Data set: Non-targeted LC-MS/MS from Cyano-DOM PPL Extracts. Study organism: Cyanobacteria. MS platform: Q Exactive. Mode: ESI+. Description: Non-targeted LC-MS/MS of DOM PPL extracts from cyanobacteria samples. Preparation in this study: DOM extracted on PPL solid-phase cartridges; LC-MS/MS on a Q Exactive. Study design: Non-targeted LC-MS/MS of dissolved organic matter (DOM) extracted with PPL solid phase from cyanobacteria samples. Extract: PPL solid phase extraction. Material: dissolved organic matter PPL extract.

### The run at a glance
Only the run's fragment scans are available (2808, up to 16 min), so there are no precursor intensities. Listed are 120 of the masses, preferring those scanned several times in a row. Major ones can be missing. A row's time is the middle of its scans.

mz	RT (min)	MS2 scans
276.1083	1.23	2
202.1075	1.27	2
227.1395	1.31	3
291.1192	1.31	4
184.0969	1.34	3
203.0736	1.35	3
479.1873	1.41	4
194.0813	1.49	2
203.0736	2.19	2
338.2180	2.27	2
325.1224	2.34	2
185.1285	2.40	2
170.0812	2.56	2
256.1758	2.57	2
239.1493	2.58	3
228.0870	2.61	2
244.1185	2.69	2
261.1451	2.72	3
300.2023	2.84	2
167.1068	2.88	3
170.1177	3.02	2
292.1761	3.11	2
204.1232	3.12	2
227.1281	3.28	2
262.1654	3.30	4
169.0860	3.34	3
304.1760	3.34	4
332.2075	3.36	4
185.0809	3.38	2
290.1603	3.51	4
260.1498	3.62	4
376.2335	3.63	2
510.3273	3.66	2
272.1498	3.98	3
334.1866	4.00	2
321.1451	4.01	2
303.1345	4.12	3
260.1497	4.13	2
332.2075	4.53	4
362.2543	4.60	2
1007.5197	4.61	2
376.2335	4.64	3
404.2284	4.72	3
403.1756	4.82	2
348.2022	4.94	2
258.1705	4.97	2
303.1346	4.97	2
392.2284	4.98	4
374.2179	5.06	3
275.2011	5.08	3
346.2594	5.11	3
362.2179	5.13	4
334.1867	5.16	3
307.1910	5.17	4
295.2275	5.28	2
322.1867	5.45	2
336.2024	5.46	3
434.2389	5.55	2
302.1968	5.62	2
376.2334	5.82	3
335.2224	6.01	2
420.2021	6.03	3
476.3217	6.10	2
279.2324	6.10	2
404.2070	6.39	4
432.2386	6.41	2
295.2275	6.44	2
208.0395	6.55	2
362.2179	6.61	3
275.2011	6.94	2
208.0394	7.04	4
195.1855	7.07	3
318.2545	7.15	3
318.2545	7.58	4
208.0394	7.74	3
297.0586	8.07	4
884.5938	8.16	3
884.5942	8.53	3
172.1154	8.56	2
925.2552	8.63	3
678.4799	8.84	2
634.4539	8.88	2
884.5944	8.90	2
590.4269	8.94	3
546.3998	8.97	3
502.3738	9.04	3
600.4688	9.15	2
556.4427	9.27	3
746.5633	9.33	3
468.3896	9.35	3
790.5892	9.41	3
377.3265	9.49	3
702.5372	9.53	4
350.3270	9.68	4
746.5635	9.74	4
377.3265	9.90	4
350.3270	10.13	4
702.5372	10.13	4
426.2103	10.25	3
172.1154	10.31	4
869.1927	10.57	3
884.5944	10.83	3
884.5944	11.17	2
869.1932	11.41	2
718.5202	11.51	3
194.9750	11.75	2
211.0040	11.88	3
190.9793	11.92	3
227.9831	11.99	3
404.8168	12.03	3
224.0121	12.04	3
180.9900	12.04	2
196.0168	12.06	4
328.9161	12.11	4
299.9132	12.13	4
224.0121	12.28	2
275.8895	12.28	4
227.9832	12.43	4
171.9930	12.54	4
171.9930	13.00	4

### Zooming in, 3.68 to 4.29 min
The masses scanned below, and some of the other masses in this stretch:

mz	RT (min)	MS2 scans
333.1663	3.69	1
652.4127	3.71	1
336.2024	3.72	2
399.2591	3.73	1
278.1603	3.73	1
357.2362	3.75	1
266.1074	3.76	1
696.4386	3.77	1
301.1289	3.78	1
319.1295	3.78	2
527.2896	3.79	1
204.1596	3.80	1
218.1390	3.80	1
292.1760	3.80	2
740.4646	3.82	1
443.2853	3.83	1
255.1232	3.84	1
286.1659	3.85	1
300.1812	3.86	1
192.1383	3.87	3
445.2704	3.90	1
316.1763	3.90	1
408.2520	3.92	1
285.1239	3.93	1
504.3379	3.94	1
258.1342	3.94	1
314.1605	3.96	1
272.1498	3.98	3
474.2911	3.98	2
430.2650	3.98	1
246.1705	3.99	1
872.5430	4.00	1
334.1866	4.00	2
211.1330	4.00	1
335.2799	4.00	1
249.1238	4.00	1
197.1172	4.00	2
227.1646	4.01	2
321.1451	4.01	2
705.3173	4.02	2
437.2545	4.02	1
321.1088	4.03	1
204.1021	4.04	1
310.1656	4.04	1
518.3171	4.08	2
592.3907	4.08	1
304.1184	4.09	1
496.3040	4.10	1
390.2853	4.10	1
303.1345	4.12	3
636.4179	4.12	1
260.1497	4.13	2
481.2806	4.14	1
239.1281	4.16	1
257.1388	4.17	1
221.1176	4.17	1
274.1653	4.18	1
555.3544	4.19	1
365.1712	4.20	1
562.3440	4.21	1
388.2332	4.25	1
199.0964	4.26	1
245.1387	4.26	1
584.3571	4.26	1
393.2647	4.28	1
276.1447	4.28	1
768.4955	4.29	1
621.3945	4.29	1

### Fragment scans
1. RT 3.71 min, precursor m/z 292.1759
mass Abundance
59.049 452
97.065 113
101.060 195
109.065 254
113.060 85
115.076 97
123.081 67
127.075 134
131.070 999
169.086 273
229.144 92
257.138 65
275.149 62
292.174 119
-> Fragments: 131.070 C6H11O3+, 109.065 C7H9O+, 59.049 C3H7O+. Ion C13H26NO6+, likely [M+NH4]+ of C13H22O6; structure open.

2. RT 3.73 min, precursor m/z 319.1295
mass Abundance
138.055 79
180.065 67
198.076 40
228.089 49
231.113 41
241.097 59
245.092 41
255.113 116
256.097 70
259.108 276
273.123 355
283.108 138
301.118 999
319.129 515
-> Assigned ions: 301.118 C16H17N2O4+, 273.123 C15H17N2O3+, 259.108 C14H15N2O3+. Ion C16H19N2O5+, likely [M+H]+ of C16H18N2O5; structure open.

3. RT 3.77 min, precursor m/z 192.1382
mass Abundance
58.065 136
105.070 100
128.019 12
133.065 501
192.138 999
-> Peaks explained: 133.065 C9H9O+, 105.070 C8H9+, 58.065 C3H8N+. Ion formula C12H18NO+; adduct and structure open.

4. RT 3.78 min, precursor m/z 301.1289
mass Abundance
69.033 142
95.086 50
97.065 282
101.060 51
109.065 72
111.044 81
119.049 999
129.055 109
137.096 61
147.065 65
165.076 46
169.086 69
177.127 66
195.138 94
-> Ion formula C14H21O7+; adduct and structure open. Class: Benzene and substituted derivatives.

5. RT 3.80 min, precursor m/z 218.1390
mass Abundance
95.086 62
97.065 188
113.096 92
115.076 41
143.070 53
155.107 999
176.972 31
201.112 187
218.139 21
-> Fragments: 201.112 C10H17O4+, 155.107 C9H15O2+, 113.096 C7H13O+, 97.065 C6H9O+. Ion formula C10H20NO4+; adduct and structure open.

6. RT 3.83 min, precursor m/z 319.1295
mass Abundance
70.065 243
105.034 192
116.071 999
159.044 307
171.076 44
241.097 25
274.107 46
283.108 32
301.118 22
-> Assigned product ions: 159.044 C10H7O2+, 116.071 C5H10NO2+. Ion C16H19N2O5+, likely [M+H]+ of C16H18N2O5; structure open. Class: Carboxylic acids and derivatives.
Chance of each structure for C16H18N2O5 [M+H]+: O=CNC(CC(=O)c1ccccc1)C(=O)N1CCCC1C(=O)O (in silico): 19% | none of these: 81%

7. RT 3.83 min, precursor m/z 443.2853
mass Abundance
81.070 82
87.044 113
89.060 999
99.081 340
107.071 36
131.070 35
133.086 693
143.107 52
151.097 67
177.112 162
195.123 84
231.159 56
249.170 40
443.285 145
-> Assigned product ions: 177.112 C8H17O4+, 133.086 C6H13O3+, 99.081 C6H11O+, 89.060 C4H9O2+. Ion C20H43O10+, likely [M+H]+ of C20H42O10; structure open. Class: Organooxygen compounds.
Chance of each structure for C20H42O10 [M+H]+: CCC(CO)(COCCOCCOCCO)COCCOCCOCCOCCO (in silico): 8% | CCC(COCCOCCO)(COCCOCCO)COCCOCCOCCO: 7% | CCC(O)COCCOCCOCCOCCOCCOCCOCCOCCO: 4% | OCCOCCOCCOCCOCCCCC(O)COCCOCCOCCO (in silico): 3% | none of these: 78%

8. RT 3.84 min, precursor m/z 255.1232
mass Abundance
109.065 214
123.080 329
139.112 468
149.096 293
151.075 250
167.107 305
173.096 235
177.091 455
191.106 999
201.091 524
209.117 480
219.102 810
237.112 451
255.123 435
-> Assigned product ions: 219.102 C13H15O3+, 191.106 C12H15O2+. Ion formula C13H19O5+; adduct and structure open.

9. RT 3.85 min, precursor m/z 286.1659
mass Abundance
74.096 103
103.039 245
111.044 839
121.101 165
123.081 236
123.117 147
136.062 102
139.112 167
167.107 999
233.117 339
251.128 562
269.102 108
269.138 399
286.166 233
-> Fragment formulas: 251.128 C14H19O4+, 167.107 C10H15O2+, 111.044 C6H7O2+. Ion formula C14H24NO5+; adduct and structure open.

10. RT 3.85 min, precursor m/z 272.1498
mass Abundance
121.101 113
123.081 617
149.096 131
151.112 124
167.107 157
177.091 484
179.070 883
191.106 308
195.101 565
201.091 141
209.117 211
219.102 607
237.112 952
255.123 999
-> Assigned ions: 255.123 C13H19O5+, 237.112 C13H17O4+. Ion C13H22NO5+, likely [M+NH4]+ of C13H18O5; structure open.

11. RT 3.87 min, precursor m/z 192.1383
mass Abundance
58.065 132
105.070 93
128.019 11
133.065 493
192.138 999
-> Assigned ions: 133.065 C9H9O+, 105.070 C8H9+, 58.065 C3H8N+. Ion formula C12H18NO+; adduct and structure open.

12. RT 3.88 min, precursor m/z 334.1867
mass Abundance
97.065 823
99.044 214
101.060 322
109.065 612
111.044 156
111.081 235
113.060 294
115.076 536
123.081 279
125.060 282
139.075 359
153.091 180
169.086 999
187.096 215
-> Ion C15H28NO7+, likely [M+NH4]+ of C15H24O7; structure open.

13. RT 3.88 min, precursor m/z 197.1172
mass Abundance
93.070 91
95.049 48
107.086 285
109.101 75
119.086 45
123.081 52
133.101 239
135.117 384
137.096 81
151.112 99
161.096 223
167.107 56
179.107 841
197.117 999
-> Peaks explained: 179.107 C11H15O2+, 161.096 C11H13O+, 151.112 C10H15O+, 135.117 C10H15+, 133.101 C10H13+, 107.086 C8H11+. [M+H]+, C11H16O3, CC1(C)CC(O)CC2(C)OC(=O)C=C12, Loliolide [level 2]

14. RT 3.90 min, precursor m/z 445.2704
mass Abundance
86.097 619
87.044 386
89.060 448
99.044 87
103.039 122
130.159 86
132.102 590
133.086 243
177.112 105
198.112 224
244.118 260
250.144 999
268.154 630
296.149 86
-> Best ion formula, uncertain: C25H37N2O5+.

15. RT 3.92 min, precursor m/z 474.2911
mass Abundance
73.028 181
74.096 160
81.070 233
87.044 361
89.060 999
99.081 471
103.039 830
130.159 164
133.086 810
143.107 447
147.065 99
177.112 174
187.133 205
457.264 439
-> Peaks explained: 133.086 C6H13O3+, 103.039 C4H7O3+, 99.081 C6H11O+, 89.060 C4H9O2+. Ion C20H44NO11+, likely [M+NH4]+ of C20H40O11; structure open.

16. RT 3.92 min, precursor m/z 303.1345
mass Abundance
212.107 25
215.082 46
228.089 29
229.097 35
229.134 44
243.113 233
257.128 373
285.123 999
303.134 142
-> Peaks explained: 285.123 C16H17N2O3+, 257.128 C15H17N2O2+, 243.113 C14H15N2O2+. Ion formula C16H19N2O4+; adduct and structure open.

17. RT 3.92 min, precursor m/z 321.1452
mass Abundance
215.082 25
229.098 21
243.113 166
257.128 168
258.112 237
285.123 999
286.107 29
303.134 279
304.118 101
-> Fragments: 303.134 C16H19N2O4+, 285.123 C16H17N2O3+. Ion C16H21N2O5+, likely [M+H]+ of C16H20N2O5; structure open.

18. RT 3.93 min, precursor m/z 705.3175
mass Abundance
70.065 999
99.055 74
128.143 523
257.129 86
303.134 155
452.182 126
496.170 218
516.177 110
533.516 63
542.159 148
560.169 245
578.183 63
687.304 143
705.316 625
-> Peaks explained: 687.304 C35H40FN8O6+, 560.169 C27H23FN7O6+, 516.177 C28H26N3O7+, 128.143 C8H18N+, 99.055 C4H7N2O+, 70.065 C4H8N+. Level 4: C35H41FN8O7 | [M+H]+.

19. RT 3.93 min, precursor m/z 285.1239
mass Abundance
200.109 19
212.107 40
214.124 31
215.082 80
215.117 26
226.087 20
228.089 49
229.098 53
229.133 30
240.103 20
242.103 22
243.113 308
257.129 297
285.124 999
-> Fragment formulas: 257.129 C15H17N2O2+, 243.113 C14H15N2O2+, 215.082 C12H11N2O2+. Ion formula C16H17N2O3+; adduct and structure open.

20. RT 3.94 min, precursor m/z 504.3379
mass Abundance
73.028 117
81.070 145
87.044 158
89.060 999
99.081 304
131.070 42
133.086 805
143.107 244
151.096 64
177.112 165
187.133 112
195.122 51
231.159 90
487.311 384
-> Peaks explained: 487.311 C22H47O11+, 133.086 C6H13O3+, 99.081 C6H11O+, 89.060 C4H9O2+. Ion C22H50NO11+, likely [M+NH4]+ of C22H46O11; structure open. Class: Organooxygen compounds.

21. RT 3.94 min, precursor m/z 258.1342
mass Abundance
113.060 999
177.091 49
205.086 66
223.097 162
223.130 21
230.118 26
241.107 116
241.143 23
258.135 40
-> Fragment formulas: 223.097 C12H15O4+, 113.060 C6H9O2+. Ion formula C12H20NO5+; adduct and structure open.

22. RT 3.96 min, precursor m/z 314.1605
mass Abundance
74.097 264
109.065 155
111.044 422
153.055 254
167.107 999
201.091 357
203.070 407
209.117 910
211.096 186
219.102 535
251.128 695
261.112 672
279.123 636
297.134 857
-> Assigned product ions: 297.134 C15H21O6+, 279.123 C15H19O5+, 261.112 C15H17O4+, 251.128 C14H19O4+, 209.117 C12H17O3+, 167.107 C10H15O2+. Ion formula C15H24NO6+; adduct and structure open.

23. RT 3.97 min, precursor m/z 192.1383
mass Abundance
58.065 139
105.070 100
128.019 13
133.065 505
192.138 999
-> Fragments: 133.065 C9H9O+, 105.070 C8H9+, 58.065 C3H8N+. Ion formula C12H18NO+; adduct and structure open.

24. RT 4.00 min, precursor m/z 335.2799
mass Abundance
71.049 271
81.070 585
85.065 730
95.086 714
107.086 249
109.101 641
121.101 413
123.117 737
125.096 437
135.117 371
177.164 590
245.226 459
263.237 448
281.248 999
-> Fragments: 281.248 C18H33O2+, 123.117 C9H15+, 85.065 C5H9O+. Ion C18H39O5+, likely [M+H]+ of C18H38O5; structure open. Class: Fatty Acyls.

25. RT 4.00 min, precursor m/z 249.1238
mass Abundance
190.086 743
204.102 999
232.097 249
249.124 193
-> Ion C13H17N2O3+, likely [M+H]+ of C13H16N2O3; structure open.
Chance of each structure for C13H16N2O3 [M+H]+: 2-(5-methoxy-1,3-dimethyl-2-oxoindol-3-yl)acetamide, COc1ccc2c(c1)C(C)(CC(N)=O)C(=O)N2C: 30% | none of these: 70%

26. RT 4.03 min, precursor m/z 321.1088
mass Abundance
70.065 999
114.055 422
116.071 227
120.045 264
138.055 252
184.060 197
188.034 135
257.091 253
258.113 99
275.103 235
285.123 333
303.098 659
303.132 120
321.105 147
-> Peaks explained: 303.098 C15H15N2O5+, 114.055 C5H8NO2+, 70.065 C4H8N+. Ion C15H17N2O6+, likely [M+H]+ of C15H16N2O6; structure open. Class: Carboxylic acids and derivatives.
Chance of each structure for C15H16N2O6 [M+H]+: O=C(CC(=O)N1CCCC1C(=O)O)Nc1ccccc1C(=O)O (in silico): 21% | none of these: 79%

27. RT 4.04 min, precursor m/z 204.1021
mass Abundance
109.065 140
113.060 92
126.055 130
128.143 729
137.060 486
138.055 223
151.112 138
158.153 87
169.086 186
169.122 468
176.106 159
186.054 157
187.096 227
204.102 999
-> Peaks explained: 176.106 C11H14NO+, 138.055 C7H8NO2+, 137.060 C8H9O2+, 126.055 C6H8NO2+, 113.060 C6H9O2+, 109.065 C7H9O+. Best ion formula, uncertain: C12H14NO2+.

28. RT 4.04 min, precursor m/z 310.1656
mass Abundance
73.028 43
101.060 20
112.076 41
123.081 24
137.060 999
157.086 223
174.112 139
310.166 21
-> Fragment formulas: 174.112 C8H16NO3+, 157.086 C8H13O3+, 137.060 C8H9O2+. Ion formula C16H24NO5+; adduct and structure open.

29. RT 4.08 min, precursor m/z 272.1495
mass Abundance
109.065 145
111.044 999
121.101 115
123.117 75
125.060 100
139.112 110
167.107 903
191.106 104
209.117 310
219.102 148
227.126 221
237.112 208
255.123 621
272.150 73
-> Ion C13H22NO5+, likely [M+NH4]+ of C13H18O5; structure open.

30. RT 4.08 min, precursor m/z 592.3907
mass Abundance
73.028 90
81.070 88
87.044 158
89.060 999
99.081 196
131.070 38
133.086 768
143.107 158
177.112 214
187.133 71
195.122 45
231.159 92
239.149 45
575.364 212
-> Fragment formulas: 575.364 C26H55O13+, 177.112 C8H17O4+, 133.086 C6H13O3+, 89.060 C4H9O2+. Ion C26H58NO13+, likely [M+NH4]+ of C26H54O13; structure open. Class: Organooxygen compounds.

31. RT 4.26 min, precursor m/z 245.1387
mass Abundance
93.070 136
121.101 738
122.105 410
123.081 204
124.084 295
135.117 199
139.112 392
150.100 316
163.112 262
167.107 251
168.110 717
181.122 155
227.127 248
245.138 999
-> Peaks explained: 139.112 C9H15O+, 121.101 C9H13+. Ion C12H21O5+, likely [M+H]+ of C12H20O5; structure open.

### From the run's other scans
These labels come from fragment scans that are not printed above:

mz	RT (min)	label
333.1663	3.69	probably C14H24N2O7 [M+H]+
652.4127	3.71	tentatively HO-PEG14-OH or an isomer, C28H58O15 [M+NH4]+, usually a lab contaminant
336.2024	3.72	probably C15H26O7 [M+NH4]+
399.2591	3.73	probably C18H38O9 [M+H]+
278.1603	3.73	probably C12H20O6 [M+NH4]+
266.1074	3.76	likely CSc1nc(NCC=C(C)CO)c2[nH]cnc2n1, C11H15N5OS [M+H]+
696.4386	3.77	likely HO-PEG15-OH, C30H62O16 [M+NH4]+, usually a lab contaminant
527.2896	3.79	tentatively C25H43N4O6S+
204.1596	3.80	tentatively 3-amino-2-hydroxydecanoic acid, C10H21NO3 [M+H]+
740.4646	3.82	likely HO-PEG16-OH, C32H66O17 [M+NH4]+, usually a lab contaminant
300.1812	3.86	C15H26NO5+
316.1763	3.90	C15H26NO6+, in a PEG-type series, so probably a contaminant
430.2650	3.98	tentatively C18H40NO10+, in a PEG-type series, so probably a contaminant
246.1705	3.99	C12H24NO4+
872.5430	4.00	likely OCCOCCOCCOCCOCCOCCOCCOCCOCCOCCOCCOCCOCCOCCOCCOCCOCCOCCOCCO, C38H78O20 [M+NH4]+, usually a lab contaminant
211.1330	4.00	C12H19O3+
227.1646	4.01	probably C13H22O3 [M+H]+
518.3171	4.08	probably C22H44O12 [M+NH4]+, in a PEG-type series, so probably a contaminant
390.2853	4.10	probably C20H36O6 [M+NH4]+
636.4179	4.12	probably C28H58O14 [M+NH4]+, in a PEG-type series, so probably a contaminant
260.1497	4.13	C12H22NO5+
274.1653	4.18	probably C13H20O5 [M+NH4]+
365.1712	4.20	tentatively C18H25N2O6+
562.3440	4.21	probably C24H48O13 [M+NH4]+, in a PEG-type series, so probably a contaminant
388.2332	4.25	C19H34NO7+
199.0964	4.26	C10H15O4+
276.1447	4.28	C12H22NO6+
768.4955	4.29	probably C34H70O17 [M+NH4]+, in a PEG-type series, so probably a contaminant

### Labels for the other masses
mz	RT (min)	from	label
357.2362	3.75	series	probably an ethoxylated polymer, one of a series 44.026 Da apart in neutral mass
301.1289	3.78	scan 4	C14H21O7+
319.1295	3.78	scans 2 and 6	probably C16H18N2O5 [M+H]+
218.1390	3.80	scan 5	C10H20NO4+
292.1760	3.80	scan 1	probably C13H22O6 [M+NH4]+
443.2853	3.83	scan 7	probably C20H42O10 [M+H]+
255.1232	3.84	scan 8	C13H19O5+
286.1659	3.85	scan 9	C14H24NO5+
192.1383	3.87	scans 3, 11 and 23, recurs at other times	C12H18NO+ (perhaps background, or a peak's tail)
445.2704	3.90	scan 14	tentatively C25H37N2O5+
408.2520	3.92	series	probably an ethoxylated polymer, one of a series 44.026 Da apart in neutral mass
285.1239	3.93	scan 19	C16H17N2O3+
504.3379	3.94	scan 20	probably C22H46O11 [M+NH4]+
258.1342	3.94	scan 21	C12H20NO5+
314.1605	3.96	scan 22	C15H24NO6+
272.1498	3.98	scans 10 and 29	probably C13H18O5 [M+NH4]+, in a PEG-type series, so probably a contaminant
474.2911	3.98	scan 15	probably C20H40O11 [M+NH4]+, in a PEG-type series, so probably a contaminant
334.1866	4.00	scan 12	probably C15H24O7 [M+NH4]+
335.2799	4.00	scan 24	probably C18H38O5 [M+H]+
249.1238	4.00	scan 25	probably C13H16N2O3 [M+H]+
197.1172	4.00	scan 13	putatively Loliolide, C11H16O3 [M+H]+
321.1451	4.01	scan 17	probably C16H20N2O5 [M+H]+
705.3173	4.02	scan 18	probably C35H41FN8O7 [M+H]+
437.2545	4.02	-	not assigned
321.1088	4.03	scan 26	probably C15H16N2O6 [M+H]+
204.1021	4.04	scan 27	tentatively C12H14NO2+
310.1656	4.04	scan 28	C16H24NO5+
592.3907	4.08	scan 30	probably C26H54O13 [M+NH4]+, in a PEG-type series, so probably a contaminant
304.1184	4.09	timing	probably [M+H-NH3]+ of the molecule that gives 321.1451 (C16H20N2O5)
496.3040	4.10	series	probably an ethoxylated polymer, one of a series 44.026 Da apart in neutral mass
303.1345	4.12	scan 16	C16H19N2O4+
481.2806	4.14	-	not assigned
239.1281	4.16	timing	probably [M+H-H2O]+ of the molecule that gives 274.1653 (C13H20O5)
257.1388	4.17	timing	probably [M+H]+ of the molecule that gives 274.1653 (C13H20O5)
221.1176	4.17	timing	probably [M+H-2H2O]+ of the molecule that gives 274.1653 (C13H20O5)
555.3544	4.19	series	probably an ethoxylated polymer, one of a series 44.026 Da apart in neutral mass
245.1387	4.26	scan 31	probably C12H20O5 [M+H]+
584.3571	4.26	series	probably an ethoxylated polymer, one of a series 44.026 Da apart in neutral mass
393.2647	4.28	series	probably an ethoxylated polymer, one of a series 44.026 Da apart in neutral mass
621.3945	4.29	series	probably an ethoxylated polymer, one of a series 44.026 Da apart in neutral mass

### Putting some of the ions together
- At 4.01 min, 2 masses probably come from one molecule, C16H20N2O5: 321.1451 [M+H]+ and 304.1184 [M+H-NH3]+.
- At 4.18 min, 4 masses probably come from one molecule, C13H20O5: 274.1653 [M+NH4]+, 257.1388 [M+H]+, 239.1281 [M+H-H2O]+ and 221.1176 [M+H-2H2O]+.